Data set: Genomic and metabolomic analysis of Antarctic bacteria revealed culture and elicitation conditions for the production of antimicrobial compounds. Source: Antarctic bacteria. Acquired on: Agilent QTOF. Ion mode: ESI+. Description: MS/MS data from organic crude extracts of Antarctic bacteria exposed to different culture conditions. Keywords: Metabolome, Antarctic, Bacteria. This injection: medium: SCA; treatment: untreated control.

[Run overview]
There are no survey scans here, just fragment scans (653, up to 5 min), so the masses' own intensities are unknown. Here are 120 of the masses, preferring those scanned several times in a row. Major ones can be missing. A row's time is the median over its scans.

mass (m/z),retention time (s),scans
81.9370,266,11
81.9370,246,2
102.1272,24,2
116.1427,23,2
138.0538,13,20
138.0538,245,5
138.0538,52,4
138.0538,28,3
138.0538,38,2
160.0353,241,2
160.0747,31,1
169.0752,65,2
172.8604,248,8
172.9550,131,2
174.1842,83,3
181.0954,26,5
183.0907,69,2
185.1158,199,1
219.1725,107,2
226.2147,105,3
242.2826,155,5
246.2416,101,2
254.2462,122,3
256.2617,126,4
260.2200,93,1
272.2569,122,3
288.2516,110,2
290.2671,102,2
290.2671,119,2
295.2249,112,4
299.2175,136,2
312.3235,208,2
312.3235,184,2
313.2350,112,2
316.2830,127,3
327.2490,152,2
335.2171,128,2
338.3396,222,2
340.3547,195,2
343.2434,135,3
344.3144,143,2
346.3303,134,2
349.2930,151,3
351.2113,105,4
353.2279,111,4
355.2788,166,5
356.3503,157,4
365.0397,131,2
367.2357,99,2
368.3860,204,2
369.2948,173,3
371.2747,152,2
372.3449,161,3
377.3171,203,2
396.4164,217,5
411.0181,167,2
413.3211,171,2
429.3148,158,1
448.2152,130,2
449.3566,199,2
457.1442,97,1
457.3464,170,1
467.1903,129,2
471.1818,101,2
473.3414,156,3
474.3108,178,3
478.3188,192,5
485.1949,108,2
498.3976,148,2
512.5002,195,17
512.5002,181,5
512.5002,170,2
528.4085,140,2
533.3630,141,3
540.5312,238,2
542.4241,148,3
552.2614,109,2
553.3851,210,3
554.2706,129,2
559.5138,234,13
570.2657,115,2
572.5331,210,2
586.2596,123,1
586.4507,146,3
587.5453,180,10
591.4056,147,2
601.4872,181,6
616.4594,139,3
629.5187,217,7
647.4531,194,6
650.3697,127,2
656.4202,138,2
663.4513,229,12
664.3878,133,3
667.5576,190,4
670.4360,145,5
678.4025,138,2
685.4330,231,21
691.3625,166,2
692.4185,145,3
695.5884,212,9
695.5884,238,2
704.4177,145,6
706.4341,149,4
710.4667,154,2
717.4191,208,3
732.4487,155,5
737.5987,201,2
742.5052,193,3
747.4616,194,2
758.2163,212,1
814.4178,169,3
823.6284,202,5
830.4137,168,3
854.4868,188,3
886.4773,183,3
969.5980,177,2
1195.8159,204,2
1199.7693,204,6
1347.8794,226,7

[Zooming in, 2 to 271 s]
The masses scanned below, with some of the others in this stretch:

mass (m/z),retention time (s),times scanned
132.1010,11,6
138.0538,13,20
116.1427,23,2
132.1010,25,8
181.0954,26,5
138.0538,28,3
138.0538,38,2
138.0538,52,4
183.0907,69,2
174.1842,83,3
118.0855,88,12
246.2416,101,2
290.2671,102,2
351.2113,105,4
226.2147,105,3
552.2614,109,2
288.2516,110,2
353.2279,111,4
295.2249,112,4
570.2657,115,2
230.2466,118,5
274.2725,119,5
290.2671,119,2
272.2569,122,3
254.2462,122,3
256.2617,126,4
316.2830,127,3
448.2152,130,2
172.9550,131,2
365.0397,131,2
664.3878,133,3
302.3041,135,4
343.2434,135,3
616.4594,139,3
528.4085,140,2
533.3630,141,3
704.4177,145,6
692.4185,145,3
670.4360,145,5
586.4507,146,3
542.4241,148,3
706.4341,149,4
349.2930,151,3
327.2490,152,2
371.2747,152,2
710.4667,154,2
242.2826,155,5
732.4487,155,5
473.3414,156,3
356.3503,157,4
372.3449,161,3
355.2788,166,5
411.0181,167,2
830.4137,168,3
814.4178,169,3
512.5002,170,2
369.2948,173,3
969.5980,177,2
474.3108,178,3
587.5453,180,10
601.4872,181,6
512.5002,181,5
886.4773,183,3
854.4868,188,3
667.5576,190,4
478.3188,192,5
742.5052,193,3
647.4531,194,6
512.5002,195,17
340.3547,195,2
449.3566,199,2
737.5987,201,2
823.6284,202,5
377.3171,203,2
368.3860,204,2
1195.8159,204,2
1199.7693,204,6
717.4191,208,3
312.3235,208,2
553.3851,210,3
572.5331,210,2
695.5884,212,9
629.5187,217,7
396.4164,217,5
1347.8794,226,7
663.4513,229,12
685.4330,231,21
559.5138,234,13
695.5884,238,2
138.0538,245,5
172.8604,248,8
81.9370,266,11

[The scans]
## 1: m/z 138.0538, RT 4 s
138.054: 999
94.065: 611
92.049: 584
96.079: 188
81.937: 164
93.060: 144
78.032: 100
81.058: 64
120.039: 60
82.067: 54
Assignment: The ion is C7H8NO2+. Estimated probability 1.00. Likely class: Pyridines and derivatives.
Fragment ions:
  138.054 precursor
  94.065 C6H8N+ (loss of CO2)
  92.049 C6H6N+ (loss of CH2O2)
  78.032 C5H4N+ (loss of C2H4O2)

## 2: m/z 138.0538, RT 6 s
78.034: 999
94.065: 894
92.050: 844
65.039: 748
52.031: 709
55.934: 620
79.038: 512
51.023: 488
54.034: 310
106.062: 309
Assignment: The ion is C7H8NO2+. Estimated probability 1.00.
Fragment ions:
  94.065 C6H8N+ (loss of CO2)
  92.050 C6H6N+ (loss of CH2O2)
  78.034 C5H4N+ (loss of C2H4O2)
  65.039 C5H5+ (loss of C2H3NO2)
  54.034 C3H4N+ (loss of C4H4O2)
  51.023 C4H3+ (loss of C3H5NO2)

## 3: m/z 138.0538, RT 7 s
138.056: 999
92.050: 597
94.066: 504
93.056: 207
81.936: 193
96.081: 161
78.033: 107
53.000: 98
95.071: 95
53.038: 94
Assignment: The ion is C7H8NO2+. Estimated probability 1.00. Likely class: Pyridines and derivatives.
Fragment ions:
  138.056 precursor
  94.066 C6H8N+ (loss of CO2)
  92.050 C6H6N+ (loss of CH2O2)
  78.033 C5H4N+ (loss of C2H4O2)
  53.038 C4H5+ (loss of C3H3NO2)

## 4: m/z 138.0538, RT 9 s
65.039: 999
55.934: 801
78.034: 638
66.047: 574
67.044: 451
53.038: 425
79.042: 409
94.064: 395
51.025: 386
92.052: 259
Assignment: The ion is C7H8NO2+. Estimated probability 1.00. Likely class: Pyridines and derivatives.
Fragment ions:
  94.064 C6H8N+ (loss of CO2)
  78.034 C5H4N+ (loss of C2H4O2)
  65.039 C5H5+ (loss of C2H3NO2)
  53.038 C4H5+ (loss of C3H3NO2)

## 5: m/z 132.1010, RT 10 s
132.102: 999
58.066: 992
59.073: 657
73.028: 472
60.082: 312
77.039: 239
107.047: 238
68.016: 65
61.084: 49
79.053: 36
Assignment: C6H14NO2+; most likely C6H13NO2 as [M+H]+. No structure assigned. Estimated probability 0.90.
Possible structures for C6H13NO2 [M+H]+ (probability):
  Beta-alanine betaine, C[N+](C)(C)CCC(=O)[O-], p=0.56
  none of these, p=0.44
Fragment ions:
  132.102 precursor
  73.028 C3H5O2+ (loss of C3H9N)
  60.082 C3H10N+ (loss of C3H4O2)
  58.066 C3H8N+ (loss of C3H6O2)

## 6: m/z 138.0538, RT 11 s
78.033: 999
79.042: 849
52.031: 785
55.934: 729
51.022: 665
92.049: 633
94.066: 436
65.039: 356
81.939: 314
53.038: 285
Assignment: The ion is C7H8NO2+. Estimated probability 1.00. Likely class: Pyridines and derivatives.
Fragment ions:
  94.066 C6H8N+ (loss of CO2)
  92.049 C6H6N+ (loss of CH2O2)
  78.033 C5H4N+ (loss of C2H4O2)
  65.039 C5H5+ (loss of C2H3NO2)
  53.038 C4H5+ (loss of C3H3NO2)
  51.022 C4H3+ (loss of C3H5NO2)

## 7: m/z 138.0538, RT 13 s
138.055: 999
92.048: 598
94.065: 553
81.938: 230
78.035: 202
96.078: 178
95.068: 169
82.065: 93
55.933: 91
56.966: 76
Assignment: The ion is C7H8NO2+. Estimated probability 1.00.
Fragment ions:
  138.055 precursor
  94.065 C6H8N+ (loss of CO2)
  92.048 C6H6N+ (loss of CH2O2)
  82.065 C5H8N+ (loss of C2O2)
  78.035 C5H4N+ (loss of C2H4O2)

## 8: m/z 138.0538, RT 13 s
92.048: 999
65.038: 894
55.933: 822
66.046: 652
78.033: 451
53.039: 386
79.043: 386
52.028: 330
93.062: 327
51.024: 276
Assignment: The ion is C7H8NO2+. Estimated probability 1.00.
Fragment ions:
  92.048 C6H6N+ (loss of CH2O2)
  78.033 C5H4N+ (loss of C2H4O2)
  65.038 C5H5+ (loss of C2H3NO2)
  53.039 C4H5+ (loss of C3H3NO2)
  51.024 C4H3+ (loss of C3H5NO2)

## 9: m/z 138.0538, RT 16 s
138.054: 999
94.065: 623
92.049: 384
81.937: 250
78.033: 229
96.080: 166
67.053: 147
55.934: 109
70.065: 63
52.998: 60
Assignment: The ion is C7H8NO2+. Estimated probability 1.00.
Fragment ions:
  138.054 precursor
  94.065 C6H8N+ (loss of CO2)
  92.049 C6H6N+ (loss of CH2O2)
  78.033 C5H4N+ (loss of C2H4O2)
  67.053 C5H7+ (loss of C2HNO2)

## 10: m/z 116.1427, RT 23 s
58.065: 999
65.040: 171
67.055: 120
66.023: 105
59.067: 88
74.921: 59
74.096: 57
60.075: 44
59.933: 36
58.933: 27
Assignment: The ion is C7H18N+. Estimated probability 1.00. Likely class: Organonitrogen compounds.
Possible structures for C7H18N [M]+ (probability):
  butyl(trimethyl)azanium, CCCC[N+](C)(C)C, p=0.20
  none of these, p=0.80
Fragment ions:
  74.096 C4H12N+ (loss of C3H6)
  58.065 C3H8N+ (loss of C4H10)

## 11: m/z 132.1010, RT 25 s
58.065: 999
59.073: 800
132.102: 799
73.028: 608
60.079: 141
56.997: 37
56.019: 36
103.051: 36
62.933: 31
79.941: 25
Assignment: The ion is C6H14NO2+. Estimated probability 1.00. Likely class: Organonitrogen compounds.
Possible structures for C6H13NO2 [M+H]+ (probability):
  Beta-alanine betaine, C[N+](C)(C)CCC(=O)[O-], p=0.45
  none of these, p=0.55
Fragment ions:
  132.102 precursor
  73.028 C3H5O2+ (loss of C3H9N)
  60.079 C3H10N+ (loss of C3H4O2)
  58.065 C3H8N+ (loss of C3H6O2)

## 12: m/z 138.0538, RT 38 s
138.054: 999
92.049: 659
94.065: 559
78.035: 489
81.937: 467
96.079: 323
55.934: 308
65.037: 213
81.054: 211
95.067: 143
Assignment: The ion is C7H8NO2+. Estimated probability 1.00.
Fragment ions:
  138.054 precursor
  94.065 C6H8N+ (loss of CO2)
  92.049 C6H6N+ (loss of CH2O2)
  78.035 C5H4N+ (loss of C2H4O2)
  65.037 C5H5+ (loss of C2H3NO2)

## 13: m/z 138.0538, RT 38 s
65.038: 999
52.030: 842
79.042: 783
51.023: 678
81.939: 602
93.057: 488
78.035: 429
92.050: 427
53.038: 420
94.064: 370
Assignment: The ion is C7H8NO2+. Estimated probability 1.00.
Fragment ions:
  94.064 C6H8N+ (loss of CO2)
  92.050 C6H6N+ (loss of CH2O2)
  65.038 C5H5+ (loss of C2H3NO2)
  53.038 C4H5+ (loss of C3H3NO2)
  51.023 C4H3+ (loss of C3H5NO2)

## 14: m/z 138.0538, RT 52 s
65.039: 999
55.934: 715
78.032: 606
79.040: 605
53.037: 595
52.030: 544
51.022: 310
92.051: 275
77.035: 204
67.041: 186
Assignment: The ion is C7H8NO2+. Estimated probability 1.00. Likely class: Pyridines and derivatives.
Fragment ions:
  92.051 C6H6N+ (loss of CH2O2)
  78.032 C5H4N+ (loss of C2H4O2)
  65.039 C5H5+ (loss of C2H3NO2)
  53.037 C4H5+ (loss of C3H3NO2)
  51.022 C4H3+ (loss of C3H5NO2)

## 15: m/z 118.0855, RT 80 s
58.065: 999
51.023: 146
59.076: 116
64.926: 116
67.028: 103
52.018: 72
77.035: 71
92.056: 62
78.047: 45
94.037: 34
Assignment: The ion is C5H12NO2+. Estimated probability 0.97.
Fragment ions:
  58.065 C3H8N+ (loss of C2H4O2)
  52.018 C3H2N+
  51.023 C4H3+

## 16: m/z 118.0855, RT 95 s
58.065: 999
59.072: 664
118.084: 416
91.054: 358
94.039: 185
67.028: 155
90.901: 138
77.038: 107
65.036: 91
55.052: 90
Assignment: The ion is C5H12NO2+. Estimated probability 0.96.
Fragment ions:
  58.065 C3H8N+ (loss of C2H4O2)
  55.052 C4H7+ (loss of CH5NO2)

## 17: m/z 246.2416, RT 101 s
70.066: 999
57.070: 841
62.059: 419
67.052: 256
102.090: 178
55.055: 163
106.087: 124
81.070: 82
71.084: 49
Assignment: The ion is C14H32NO2+. Estimated probability 0.99.
Fragment ions:
  81.070 C6H9+
  57.070 C4H9+
  55.055 C4H7+

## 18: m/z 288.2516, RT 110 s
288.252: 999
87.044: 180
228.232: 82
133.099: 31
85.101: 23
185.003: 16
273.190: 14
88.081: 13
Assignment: The ion is C16H34NO3+. Estimated probability 0.98.
Fragment ions:
  288.252 precursor
  228.232 C14H30NO+ (loss of C2H4O2)
  87.044 C4H7O2+
  85.101 C6H13+

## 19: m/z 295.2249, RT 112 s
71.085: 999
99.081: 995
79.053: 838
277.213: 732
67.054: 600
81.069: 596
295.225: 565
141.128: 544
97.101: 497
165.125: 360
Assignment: The ion is C18H31O3+. Estimated probability 1.00.
Fragment ions:
  295.225 precursor
  277.213 C18H29O2+ (loss of H2O)
  165.125 C11H17O+
  141.128 C9H17O+
  99.081 C6H11O+
  97.101 C7H13+
  81.069 C6H9+
  79.053 C6H7+
  71.085 C5H11+
  67.054 C5H7+

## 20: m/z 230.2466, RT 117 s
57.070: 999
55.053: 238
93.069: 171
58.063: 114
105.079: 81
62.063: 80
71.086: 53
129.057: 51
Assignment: The ion is C14H32NO+. Estimated probability 0.96.
Fragment ions:
  71.086 C5H11+
  57.070 C4H9+
  55.053 C4H7+

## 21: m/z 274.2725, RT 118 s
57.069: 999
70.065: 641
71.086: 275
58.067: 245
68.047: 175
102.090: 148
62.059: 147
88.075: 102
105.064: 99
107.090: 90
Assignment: The ion is C16H36NO2+. Estimated probability 0.99.
Fragment ions:
  71.086 C5H11+
  57.069 C4H9+

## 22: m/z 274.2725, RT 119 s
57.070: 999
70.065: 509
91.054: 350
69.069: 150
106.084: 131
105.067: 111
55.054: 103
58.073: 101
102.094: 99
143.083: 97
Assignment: C16H36NO2+; most likely C16H35NO2 as [M+H]+. No structure assigned. Estimated probability 0.92.
Possible structures for C16H35NO2 [M+H]+ (probability):
  Lauryldiethanolamine, CCCCCCCCCCCCN(CCO)CCO, p=0.39
  none of these, p=0.61
Fragment ions:
  70.065 C4H8N+
  69.069 C5H9+
  57.070 C4H9+
  55.054 C4H7+

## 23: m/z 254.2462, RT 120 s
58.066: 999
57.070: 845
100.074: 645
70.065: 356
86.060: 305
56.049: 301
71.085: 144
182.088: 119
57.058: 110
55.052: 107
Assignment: The ion is C16H32NO+. Estimated probability 0.99.
Fragment ions:
  86.060 C4H8NO+
  71.085 C5H11+
  70.065 C4H8N+
  58.066 C3H8N+
  57.070 C4H9+
  56.049 C3H6N+

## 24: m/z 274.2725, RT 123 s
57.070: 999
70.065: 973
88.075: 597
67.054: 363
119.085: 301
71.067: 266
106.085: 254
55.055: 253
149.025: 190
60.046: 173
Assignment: The ion is C16H36NO2+. Estimated probability 1.00.
Fragment ions:
  67.054 C5H7+
  57.070 C4H9+
  55.055 C4H7+

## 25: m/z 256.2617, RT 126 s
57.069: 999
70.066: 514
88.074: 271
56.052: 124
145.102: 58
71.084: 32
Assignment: C16H34NO+; most likely C16H33NO as [M+H]+. No structure assigned. Estimated probability 0.91.
Fragment ions:
  88.074 C4H10NO+
  70.066 C4H8N+
  57.069 C4H9+

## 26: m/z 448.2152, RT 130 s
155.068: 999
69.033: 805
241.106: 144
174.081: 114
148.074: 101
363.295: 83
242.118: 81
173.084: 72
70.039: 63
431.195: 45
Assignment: C20H34NO10+; most likely C20H30O10 as [M+NH4]+. No structure assigned. Estimated probability 0.91.
Possible structures for C20H30O10 [M+NH4]+ (probability):
  CC1CC(=O)OC(C)CC(=O)OC(C)CC(=O)OC(C)CC(=O)OC(C)CC(=O)O1, p=0.51
  none of these, p=0.49
Fragment ions:
  242.118 C15H16NO2+
  241.106 C12H17O5+
  155.068 C8H11O3+
  69.033 C4H5O+

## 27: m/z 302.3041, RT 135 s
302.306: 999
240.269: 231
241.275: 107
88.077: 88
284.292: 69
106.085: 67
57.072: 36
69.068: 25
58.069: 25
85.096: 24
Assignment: The ion is C18H40NO2+. Estimated probability 1.00.
Possible structures (probability):
  stearic acid, CCCCCCCCCCCCCCCCCC(=O)O as [M+NH4]+, p=0.29
  2,2'-(Tetradecylimino)diethanol, CCCCCCCCCCCCCCN(CCO)CCO as [M+H]+, p=0.03
  none of these, p=0.68
Fragment ions:
  302.306 precursor
  284.292 C18H38NO+ (loss of H2O)
  240.269 C16H34N+ (loss of C2H6O2)
  106.085 C4H12NO2+
  69.068 C5H9+

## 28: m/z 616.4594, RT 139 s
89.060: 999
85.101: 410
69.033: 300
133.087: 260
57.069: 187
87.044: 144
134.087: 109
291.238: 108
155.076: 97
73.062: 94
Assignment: C30H66NO11+; most likely C30H62O11 as [M+NH4]+. No structure assigned. Estimated probability 0.91.
Possible structures for C30H62O11 [M+NH4]+ (probability):
  CCCCCCCCCCOCCOCCOCCOCCOCCOCCOCCOCCOCCOCCO, p=0.46
  none of these, p=0.54
Fragment ions:
  133.087 C6H13O3+
  89.060 C4H9O2+
  87.044 C4H7O2+
  85.101 C6H13+
  69.033 C4H5O+
  57.069 C4H9+

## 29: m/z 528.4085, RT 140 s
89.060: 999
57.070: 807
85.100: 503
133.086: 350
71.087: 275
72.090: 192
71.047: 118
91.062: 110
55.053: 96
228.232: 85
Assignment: C26H58NO9+; most likely C26H54O9 as [M+NH4]+. No structure assigned. Estimated probability 0.94.
Possible structures for C26H54O9 [M+NH4]+ (probability):
  CCCCCCCCCCOCCOCCOCCOCCOCCOCCOCCOCCO, p=0.51
  none of these, p=0.49
Fragment ions:
  228.232 C14H30NO+
  133.086 C6H13O3+
  89.060 C4H9O2+
  85.100 C6H13+
  71.047 C4H7O+
  57.070 C4H9+
  55.053 C4H7+

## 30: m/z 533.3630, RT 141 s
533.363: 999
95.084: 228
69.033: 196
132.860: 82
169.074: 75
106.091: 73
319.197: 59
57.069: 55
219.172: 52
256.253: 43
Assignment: Comes out with scan 29, and the two masses fit one molecule, C26H54O9, as [M+NH4]+ there and [M+Na]+ here. So this ion is probably C26H54NaO9+.
Fragment ions:
  533.363 precursor
  69.033 C4H5O+
  57.069 C4H9+

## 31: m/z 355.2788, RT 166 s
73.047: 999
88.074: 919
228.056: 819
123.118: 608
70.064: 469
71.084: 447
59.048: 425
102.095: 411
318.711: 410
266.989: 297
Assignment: Reads as siloxane background ion. This scan alone may not settle the call. Estimated probability 0.92.

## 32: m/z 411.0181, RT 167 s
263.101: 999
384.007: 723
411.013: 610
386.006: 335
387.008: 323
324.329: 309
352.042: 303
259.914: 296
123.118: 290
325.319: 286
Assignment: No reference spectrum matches. No formula scored well. Mass differences fit HCN to 384.007. Low-mass fragments fit 123.118 C9H15+.

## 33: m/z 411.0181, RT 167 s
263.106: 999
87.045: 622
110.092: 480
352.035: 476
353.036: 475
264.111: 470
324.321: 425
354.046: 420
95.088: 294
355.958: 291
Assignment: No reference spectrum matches. No formula scored well. Low-mass fragments fit 87.045 C4H7O2+.

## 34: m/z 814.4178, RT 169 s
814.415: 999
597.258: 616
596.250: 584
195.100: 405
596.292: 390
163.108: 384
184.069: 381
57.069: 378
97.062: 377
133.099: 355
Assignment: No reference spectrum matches. No formula scored well. Low-mass fragments fit 57.069 C4H9+.

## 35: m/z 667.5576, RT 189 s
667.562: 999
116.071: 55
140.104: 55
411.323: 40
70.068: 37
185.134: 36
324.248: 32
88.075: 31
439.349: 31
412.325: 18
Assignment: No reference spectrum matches. No formula scored well. Low-mass fragments fit 116.071 C5H10NO2+, 88.075 C4H10NO+.

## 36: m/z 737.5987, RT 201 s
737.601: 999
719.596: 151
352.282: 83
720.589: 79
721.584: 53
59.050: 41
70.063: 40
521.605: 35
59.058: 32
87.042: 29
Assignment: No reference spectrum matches. No formula scored well. Low-mass fragments fit 59.050 C3H7O+.

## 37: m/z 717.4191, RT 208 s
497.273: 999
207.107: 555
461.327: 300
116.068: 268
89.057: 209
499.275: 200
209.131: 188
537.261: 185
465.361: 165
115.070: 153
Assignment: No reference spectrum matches. No formula scored well.

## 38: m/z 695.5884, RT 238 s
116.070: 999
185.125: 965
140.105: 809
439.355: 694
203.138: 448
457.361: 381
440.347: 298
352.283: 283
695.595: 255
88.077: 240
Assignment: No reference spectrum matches. No formula scored well. Low-mass fragments fit 116.070 C5H10NO2+.

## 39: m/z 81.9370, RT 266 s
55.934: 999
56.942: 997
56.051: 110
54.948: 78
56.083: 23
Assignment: Probably not a sample metabolite as such: iron adduct ion, FeCN+. This scan alone may not settle the call. Estimated probability 0.91.

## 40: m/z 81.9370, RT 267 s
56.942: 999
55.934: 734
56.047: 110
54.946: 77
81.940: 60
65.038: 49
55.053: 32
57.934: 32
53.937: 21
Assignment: Reads as inorganic or metal-containing ion. Estimated probability 0.80.

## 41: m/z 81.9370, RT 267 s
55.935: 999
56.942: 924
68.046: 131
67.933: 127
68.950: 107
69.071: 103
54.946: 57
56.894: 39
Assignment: Reads as inorganic or metal-containing ion. Estimated probability 0.80.

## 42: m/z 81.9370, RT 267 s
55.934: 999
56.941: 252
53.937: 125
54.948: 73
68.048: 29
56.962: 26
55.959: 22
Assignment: Reads as inorganic or metal-containing ion. Estimated probability 0.80.

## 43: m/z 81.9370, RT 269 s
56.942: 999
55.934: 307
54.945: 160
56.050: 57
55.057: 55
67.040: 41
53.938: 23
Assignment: Reads as inorganic or metal-containing ion. Estimated probability 0.80.

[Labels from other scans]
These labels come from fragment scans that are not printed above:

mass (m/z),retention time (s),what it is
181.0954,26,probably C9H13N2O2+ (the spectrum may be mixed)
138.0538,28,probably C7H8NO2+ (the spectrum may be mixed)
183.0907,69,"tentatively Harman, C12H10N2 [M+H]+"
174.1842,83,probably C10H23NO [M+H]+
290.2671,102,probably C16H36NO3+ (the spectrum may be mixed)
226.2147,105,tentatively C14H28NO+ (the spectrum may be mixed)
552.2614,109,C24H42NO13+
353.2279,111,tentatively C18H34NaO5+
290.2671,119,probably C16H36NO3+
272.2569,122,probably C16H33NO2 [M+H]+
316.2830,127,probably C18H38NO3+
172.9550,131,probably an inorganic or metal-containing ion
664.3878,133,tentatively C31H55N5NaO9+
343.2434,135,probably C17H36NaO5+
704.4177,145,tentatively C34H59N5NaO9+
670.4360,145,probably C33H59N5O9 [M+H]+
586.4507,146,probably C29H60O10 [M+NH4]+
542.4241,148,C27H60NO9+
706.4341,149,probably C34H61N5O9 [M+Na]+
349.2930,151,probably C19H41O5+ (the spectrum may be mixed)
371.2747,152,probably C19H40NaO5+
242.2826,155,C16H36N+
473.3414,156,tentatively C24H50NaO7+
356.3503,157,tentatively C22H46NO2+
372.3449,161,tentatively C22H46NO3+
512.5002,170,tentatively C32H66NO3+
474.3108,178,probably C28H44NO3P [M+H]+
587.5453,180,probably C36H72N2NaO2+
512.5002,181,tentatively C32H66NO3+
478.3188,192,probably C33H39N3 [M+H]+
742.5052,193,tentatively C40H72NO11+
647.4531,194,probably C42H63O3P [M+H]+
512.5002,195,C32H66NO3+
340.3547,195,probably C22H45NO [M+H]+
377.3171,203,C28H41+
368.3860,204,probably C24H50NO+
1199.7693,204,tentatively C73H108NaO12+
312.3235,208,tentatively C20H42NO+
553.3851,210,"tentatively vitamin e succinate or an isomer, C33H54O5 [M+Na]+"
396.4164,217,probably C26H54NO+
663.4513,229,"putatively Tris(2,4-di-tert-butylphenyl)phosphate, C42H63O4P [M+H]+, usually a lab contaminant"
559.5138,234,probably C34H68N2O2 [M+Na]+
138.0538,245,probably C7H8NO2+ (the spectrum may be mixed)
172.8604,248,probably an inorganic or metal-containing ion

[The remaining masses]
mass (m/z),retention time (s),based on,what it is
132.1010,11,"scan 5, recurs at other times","probably C6H13NO2 [M+H]+ (perhaps background, or a peak's tail)"
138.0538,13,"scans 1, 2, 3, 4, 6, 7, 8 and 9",C7H8NO2+
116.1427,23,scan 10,C7H18N+
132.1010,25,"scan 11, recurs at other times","C6H14NO2+ (perhaps background, or a peak's tail)"
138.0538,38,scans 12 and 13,C7H8NO2+
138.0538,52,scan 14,C7H8NO2+
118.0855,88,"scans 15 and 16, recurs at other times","C5H12NO2+ (perhaps background, or a peak's tail)"
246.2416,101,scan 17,C14H32NO2+
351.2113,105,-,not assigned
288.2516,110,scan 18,C16H34NO3+
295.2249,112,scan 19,C18H31O3+
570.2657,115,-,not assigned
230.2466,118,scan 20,C14H32NO+
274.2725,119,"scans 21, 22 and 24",probably C16H35NO2 [M+H]+
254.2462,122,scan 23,C16H32NO+
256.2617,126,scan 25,probably C16H33NO [M+H]+
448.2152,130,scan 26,probably C20H30O10 [M+NH4]+
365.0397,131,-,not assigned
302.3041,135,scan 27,C18H40NO2+
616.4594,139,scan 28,probably C30H62O11 [M+NH4]+
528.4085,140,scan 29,probably C26H54O9 [M+NH4]+
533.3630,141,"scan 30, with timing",probably [M+Na]+ of the molecule that gives 528.4085 (C26H54O9)
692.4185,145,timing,probably [M+Na]+ of the molecule that gives 670.4360 (C33H59N5O9)
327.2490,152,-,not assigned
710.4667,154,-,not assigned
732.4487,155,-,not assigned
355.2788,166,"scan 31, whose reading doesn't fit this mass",not assigned
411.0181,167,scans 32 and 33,not assigned
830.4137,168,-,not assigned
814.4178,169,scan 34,not assigned
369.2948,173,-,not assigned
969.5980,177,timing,probably [2M+Na]+ of the molecule that gives 474.3108 (C28H44NO3P)
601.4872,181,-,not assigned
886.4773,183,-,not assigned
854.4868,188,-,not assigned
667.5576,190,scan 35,not assigned
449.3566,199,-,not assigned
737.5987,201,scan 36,not assigned
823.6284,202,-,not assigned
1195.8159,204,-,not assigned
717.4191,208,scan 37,not assigned
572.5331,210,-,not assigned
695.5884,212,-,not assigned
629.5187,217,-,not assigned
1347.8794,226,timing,"probably [2M+Na]+ of the molecule that gives 663.4513 (putatively Tris(2,4-di-tert-butylphenyl)phosphate), usually a lab contaminant"
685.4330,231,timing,"probably [M+Na]+ of the molecule that gives 663.4513 (putatively Tris(2,4-di-tert-butylphenyl)phosphate), usually a lab contaminant"
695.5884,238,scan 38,not assigned
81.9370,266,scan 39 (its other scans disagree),probably an iron adduct ion

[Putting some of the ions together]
- At 140 s, 2 masses probably come from one molecule, C26H54O9: 528.4085 [M+NH4]+ and 533.3630 [M+Na]+.
- At 145 s, 2 masses probably come from one molecule, C33H59N5O9: 670.4360 [M+H]+ and 692.4185 [M+Na]+.
- At 178 s, 2 masses probably come from one molecule, C28H44NO3P: 474.3108 [M+H]+ and 969.5980 [2M+Na]+.
- At 229 s, 3 masses probably come from one molecule, putatively Tris(2,4-di-tert-butylphenyl)phosphate (C42H63O4P), usually a lab contaminant: 663.4513 [M+H]+, 685.4330 [M+Na]+ and 1347.8794 [2M+Na]+.